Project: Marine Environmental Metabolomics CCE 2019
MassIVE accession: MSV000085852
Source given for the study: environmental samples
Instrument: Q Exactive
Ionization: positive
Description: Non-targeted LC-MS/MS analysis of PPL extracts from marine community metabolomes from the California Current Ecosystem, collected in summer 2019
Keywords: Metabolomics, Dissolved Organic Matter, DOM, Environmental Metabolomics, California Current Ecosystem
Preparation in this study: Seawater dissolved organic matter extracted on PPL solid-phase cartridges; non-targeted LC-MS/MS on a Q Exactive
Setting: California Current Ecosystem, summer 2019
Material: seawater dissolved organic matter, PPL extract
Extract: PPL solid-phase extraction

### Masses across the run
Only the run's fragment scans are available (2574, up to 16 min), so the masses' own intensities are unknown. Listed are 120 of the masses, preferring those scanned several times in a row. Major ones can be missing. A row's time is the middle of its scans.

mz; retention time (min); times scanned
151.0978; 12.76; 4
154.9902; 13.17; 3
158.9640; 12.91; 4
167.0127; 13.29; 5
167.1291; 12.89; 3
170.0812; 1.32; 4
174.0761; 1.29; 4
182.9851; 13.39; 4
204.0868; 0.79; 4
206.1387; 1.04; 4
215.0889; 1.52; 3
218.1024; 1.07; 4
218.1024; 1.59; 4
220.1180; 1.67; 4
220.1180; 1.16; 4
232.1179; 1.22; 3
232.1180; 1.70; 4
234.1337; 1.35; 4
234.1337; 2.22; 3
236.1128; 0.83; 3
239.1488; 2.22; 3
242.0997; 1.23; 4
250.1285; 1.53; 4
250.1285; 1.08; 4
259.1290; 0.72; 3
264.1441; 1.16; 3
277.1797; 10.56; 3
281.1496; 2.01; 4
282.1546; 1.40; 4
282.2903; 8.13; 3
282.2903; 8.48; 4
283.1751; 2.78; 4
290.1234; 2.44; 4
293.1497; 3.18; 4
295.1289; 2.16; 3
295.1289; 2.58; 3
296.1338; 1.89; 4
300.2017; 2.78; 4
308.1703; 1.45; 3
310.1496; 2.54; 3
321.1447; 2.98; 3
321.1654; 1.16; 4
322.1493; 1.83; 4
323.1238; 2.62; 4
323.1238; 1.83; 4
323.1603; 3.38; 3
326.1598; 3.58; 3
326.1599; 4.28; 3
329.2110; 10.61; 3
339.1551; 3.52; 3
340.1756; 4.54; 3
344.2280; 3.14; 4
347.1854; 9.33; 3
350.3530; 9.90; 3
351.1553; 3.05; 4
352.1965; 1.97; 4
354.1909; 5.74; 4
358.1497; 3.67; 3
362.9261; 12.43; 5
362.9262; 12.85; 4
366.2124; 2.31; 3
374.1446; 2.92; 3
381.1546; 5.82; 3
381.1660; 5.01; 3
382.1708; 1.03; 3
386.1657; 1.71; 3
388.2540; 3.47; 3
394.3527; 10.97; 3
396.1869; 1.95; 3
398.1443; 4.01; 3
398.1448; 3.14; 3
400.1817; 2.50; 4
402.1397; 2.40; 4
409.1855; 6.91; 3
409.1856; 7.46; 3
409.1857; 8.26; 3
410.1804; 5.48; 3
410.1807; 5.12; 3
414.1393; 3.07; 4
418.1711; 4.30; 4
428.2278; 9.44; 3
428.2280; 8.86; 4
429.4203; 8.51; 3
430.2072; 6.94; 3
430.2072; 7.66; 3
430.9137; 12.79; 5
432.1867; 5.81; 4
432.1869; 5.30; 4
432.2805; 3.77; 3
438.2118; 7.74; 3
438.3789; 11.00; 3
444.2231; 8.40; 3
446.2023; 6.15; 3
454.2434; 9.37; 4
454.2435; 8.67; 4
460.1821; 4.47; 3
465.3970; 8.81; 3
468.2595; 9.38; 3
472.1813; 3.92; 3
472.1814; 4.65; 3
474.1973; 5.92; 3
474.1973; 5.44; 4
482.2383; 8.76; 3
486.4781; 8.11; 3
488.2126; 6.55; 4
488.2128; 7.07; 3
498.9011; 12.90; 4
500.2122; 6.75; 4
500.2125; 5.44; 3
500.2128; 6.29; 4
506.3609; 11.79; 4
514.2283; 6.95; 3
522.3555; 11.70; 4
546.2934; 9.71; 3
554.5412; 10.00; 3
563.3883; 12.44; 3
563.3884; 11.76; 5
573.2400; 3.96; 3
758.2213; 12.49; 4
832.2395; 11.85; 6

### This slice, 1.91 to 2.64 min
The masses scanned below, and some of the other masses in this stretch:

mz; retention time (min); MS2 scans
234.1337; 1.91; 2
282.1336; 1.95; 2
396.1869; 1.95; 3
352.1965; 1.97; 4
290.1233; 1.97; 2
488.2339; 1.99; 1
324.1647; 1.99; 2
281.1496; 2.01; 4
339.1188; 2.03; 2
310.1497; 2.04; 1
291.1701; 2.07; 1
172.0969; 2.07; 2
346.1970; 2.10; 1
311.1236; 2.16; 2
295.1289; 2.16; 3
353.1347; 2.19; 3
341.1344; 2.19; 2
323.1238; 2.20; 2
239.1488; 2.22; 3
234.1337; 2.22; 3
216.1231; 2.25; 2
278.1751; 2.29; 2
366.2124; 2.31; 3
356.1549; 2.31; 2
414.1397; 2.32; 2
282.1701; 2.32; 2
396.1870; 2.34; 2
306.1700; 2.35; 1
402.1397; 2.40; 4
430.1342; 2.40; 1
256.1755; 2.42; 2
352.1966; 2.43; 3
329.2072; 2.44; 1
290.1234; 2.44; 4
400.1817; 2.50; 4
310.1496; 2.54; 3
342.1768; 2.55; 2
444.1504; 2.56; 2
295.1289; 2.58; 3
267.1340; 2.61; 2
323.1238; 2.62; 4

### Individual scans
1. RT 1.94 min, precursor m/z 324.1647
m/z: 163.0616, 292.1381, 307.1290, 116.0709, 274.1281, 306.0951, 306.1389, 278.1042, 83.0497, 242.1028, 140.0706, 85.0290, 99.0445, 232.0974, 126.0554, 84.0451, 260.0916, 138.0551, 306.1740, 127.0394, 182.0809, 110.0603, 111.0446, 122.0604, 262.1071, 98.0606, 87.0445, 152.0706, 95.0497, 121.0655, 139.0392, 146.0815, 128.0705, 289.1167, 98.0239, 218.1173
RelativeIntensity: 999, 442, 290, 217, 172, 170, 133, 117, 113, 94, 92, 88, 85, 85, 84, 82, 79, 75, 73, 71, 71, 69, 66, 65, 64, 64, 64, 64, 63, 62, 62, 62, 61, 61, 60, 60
Low-mass fragments fit 126.0554 C6H8NO2+, 116.0709 C5H10NO2+, 99.0445 C5H7O2+, 85.0290 C4H5O2+, 83.0497 C5H7O+.

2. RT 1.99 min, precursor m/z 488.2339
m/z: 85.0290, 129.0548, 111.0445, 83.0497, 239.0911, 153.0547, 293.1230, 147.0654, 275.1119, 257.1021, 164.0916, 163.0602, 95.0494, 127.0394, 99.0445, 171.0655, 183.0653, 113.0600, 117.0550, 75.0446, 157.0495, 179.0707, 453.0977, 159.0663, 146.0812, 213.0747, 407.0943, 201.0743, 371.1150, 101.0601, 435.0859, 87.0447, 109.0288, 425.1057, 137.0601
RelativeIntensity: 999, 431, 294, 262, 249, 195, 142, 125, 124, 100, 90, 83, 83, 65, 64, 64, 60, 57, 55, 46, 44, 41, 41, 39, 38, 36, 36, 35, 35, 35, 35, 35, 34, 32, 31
C19H38NO13+; most likely C19H34O13 as [M+NH4]+. No structure assigned.

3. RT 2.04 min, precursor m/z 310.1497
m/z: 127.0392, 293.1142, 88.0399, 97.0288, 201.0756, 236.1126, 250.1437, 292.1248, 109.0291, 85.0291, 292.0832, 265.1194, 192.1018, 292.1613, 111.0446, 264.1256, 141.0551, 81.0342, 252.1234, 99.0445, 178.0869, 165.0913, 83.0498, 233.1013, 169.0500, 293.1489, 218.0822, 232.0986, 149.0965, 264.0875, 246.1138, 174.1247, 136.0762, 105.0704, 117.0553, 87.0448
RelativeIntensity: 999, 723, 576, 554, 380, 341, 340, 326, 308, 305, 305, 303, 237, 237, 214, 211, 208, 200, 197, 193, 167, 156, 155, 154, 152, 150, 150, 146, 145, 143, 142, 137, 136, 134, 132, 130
Low-mass fragments fit 109.0291 C6H5O2+, 97.0288 C5H5O2+, 88.0399 C3H6NO2+, 85.0291 C4H5O2+, 81.0342 C5H5O+.

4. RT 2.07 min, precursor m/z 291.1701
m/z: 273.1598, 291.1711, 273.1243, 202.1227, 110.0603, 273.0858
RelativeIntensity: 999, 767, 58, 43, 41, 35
Tentatively Procaterol, CCC(NC(C)C)C(O)c1ccc(O)c2nc(O)ccc12 or a related isomer (C16H22N2O3, [M+H]+).
Candidates for C16H22N2O3 [M+H]+, with the chance of each:
- Procaterol, CCC(NC(C)C)C(O)c1ccc(O)c2nc(O)ccc12 0.37
- CC1CC23NC4CCN2C(=O)CCC32C(CC(=O)C42)C1O (in silico) 0.03
- not listed 0.60

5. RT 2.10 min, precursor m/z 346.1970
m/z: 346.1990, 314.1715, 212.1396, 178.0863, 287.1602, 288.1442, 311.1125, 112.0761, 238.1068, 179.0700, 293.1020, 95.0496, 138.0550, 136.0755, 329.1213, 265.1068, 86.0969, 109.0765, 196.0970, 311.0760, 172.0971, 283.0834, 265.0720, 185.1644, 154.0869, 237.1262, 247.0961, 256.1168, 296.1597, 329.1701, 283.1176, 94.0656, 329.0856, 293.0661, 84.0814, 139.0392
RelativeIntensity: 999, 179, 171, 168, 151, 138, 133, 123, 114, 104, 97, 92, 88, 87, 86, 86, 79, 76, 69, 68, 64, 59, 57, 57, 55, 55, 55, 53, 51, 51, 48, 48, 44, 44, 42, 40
Best ion formula, uncertain: C15H28N3O6+.

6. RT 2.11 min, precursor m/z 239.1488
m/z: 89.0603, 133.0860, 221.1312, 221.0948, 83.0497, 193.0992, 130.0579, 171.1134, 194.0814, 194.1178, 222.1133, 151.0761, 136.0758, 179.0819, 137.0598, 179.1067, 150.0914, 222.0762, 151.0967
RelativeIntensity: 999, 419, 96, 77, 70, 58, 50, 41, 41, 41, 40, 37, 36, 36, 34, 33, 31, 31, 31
Candidate ion formulas, none certain: C10H23O6+ 0.79. If right, neutral C10H22O6, [M+H]+. Low-mass fragments fit 133.0860 C6H13O3+, 89.0603 C4H9O2+, 83.0497 C5H7O+. Often a marker: 133.0860 (polyethylene glycol unit), 89.0603 (polyethylene glycol unit); isomers are possible.

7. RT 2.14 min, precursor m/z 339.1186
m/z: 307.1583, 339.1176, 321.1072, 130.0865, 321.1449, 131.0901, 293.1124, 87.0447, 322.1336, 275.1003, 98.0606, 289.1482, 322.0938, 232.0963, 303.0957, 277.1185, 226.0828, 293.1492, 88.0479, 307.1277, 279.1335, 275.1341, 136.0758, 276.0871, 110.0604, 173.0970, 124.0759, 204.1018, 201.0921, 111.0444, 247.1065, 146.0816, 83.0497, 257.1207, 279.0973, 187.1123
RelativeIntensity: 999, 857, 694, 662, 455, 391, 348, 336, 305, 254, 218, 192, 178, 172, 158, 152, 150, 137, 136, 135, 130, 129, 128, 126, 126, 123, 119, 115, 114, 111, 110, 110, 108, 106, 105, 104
Assigned product ions: 130.0865 C6H12NO2+, 98.0606 C5H8NO+, 87.0447 C4H7O2+. Best ion formula, uncertain: C15H19N2O7+.

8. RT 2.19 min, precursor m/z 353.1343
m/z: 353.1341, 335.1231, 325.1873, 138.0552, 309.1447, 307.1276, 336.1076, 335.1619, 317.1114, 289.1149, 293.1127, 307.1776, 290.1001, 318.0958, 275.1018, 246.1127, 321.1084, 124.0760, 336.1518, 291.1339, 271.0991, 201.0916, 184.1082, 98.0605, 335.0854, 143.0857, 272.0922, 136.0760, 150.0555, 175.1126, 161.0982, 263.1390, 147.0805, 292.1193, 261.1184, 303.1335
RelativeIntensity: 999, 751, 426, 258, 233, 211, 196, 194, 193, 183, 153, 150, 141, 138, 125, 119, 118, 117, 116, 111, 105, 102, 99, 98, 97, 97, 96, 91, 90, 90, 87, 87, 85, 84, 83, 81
Peaks explained: 336.1076 C16H18NO7+, 309.1447 C15H21N2O5+, 246.1127 C14H16NO3+, 138.0552 C7H8NO2+. Best ion formula, uncertain: C16H21N2O7+.

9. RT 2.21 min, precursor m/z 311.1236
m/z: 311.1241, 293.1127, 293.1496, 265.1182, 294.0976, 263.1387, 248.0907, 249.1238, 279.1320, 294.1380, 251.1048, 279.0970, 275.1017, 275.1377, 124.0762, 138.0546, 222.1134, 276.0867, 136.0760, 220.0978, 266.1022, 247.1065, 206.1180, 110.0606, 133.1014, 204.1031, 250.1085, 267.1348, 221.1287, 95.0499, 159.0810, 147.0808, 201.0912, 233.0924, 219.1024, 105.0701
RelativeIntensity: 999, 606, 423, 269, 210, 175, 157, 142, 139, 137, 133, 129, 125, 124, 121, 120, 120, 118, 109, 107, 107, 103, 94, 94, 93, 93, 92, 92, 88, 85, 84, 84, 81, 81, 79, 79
C14H19N2O6+; most likely C14H18N2O6 as [M+H]+. No structure assigned.

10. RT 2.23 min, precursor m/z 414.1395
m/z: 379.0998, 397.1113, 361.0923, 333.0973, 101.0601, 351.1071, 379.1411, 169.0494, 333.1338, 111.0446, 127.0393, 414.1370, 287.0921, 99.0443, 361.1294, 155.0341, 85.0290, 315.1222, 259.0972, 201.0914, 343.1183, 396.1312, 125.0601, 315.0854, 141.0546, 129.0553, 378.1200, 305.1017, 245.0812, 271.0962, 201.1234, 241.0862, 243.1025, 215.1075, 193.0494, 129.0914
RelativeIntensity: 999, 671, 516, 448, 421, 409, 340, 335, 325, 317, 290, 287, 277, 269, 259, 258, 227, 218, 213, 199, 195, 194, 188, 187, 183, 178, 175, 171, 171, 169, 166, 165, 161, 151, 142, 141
C18H24NO10+; most likely C18H20O10 as [M+NH4]+. No structure assigned.

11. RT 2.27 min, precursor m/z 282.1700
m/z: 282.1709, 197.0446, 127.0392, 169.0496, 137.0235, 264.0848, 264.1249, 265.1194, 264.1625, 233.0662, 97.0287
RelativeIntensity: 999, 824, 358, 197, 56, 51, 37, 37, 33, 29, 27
Assigned ions: 169.0496 C8H9O4+, 137.0235 C7H5O3+, 127.0392 C6H7O3+. The ion is C15H24NO4+.

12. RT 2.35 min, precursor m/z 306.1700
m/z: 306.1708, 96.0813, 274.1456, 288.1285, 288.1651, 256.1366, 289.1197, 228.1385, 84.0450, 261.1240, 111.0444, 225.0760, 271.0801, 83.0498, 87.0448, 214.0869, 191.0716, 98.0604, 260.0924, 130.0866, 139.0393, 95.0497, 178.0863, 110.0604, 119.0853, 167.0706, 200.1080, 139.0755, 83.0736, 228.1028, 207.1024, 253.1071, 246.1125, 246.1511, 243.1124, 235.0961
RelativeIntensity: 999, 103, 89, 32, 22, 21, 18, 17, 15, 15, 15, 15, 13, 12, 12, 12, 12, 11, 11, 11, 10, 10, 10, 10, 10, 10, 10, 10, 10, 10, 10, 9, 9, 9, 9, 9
C17H24NO4+; most likely C17H23NO4 as [M+H]+. No structure assigned.
Candidates for C17H23NO4 [M+H]+, with the chance of each:
- COC1CC=C2CCN3CCCC4(O)COC(=O)C=C4C23C1 0.18
- not listed 0.82

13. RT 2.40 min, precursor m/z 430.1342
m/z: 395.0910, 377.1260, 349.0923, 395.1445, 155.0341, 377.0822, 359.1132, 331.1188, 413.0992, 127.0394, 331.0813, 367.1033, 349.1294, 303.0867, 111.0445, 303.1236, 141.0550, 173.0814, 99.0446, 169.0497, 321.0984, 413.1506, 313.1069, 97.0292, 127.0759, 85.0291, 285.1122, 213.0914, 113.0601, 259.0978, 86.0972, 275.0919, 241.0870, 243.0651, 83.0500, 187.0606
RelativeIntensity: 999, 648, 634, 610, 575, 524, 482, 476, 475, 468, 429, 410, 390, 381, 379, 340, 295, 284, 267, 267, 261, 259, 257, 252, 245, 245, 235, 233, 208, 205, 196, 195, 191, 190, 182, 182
Best ion formula, uncertain: C18H24NO11+.

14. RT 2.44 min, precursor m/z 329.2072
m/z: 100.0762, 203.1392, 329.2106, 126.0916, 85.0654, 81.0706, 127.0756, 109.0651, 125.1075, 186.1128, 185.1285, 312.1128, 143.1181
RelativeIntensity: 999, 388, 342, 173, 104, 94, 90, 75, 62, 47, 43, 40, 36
Best ion formula, uncertain: C16H29N2O5+.

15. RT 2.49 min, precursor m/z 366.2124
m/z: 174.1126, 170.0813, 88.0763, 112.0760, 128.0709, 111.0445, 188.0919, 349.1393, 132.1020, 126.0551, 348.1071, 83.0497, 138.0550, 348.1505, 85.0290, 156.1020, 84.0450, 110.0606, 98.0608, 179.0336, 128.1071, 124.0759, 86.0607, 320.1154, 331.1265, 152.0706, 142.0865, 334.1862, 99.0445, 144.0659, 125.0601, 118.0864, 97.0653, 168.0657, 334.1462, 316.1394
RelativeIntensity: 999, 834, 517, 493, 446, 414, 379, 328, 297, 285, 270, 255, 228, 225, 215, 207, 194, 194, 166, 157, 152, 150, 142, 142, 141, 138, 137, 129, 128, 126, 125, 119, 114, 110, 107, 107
C16H32NO8+; most likely C16H31NO8 as [M+H]+. No structure assigned.

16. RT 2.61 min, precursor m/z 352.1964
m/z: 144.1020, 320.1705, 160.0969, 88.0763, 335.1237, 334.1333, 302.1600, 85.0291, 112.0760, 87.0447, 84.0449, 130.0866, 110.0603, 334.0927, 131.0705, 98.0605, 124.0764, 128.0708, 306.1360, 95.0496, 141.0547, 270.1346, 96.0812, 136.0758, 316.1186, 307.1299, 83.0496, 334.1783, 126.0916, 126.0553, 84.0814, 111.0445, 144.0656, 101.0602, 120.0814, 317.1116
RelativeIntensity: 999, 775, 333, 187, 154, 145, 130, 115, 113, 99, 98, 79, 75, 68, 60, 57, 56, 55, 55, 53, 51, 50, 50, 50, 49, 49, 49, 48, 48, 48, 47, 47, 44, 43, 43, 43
Candidate ion formulas, none certain: C15H30NO8+ 0.83. Mass differences fit CH4O to 320.1705. Low-mass fragments fit 160.0969 C7H14NO3+, 144.1020 C7H14NO2+, 112.0760 C6H10NO+, 88.0763 C4H10NO+, 85.0291 C4H5O2+.

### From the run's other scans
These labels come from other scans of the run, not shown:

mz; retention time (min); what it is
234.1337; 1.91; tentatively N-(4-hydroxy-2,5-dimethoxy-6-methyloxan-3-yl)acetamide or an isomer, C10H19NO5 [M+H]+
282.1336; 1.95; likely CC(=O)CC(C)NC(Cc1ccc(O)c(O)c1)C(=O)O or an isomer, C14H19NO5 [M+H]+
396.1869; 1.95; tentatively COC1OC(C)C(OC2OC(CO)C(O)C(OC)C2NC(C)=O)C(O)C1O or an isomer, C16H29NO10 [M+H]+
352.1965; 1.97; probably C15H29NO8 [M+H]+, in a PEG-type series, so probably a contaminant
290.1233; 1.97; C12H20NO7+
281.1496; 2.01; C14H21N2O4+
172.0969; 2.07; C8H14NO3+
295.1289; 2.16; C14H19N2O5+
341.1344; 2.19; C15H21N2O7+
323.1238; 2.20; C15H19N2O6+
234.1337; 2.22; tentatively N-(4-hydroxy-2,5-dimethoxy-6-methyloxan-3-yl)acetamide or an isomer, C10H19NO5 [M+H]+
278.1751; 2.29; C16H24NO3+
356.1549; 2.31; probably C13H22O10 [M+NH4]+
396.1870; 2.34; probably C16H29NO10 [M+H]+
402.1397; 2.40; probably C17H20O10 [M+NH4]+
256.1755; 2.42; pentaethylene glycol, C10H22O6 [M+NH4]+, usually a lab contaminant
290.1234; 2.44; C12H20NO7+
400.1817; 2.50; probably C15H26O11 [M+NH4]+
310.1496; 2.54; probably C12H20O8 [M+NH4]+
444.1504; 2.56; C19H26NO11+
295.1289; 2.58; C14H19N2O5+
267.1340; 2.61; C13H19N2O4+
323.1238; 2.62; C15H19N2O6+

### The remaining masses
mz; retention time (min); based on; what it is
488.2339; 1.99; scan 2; probably C19H34O13 [M+NH4]+
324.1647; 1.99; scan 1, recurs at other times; unlabelled (perhaps background, or a peak's tail)
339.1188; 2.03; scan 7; tentatively C15H19N2O7+
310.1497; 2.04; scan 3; unlabelled
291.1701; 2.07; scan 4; tentatively Procaterol or an isomer, C16H22N2O3 [M+H]+
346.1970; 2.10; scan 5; tentatively C15H28N3O6+
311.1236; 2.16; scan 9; probably C14H18N2O6 [M+H]+
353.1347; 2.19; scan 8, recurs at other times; tentatively C16H21N2O7+ (perhaps background, or a peak's tail)
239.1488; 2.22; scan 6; unlabelled
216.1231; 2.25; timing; probably [M+H-H2O]+ of the molecule that gives 234.1337 (C10H19NO5)
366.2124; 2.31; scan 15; probably C16H31NO8 [M+H]+
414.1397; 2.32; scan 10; probably C18H20O10 [M+NH4]+
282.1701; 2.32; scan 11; probably C15H24NO4+
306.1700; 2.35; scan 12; probably C17H23NO4 [M+H]+
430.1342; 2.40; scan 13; tentatively C18H24NO11+
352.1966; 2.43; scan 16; unlabelled
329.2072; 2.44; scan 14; tentatively C16H29N2O5+
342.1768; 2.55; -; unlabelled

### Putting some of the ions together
- At 2.22 min, 2 masses probably come from one molecule, tentatively N-(4-hydroxy-2,5-dimethoxy-6-methyloxan-3-yl)acetamide or an isomer (C10H19NO5): 234.1337 [M+H]+ and 216.1231 [M+H-H2O]+.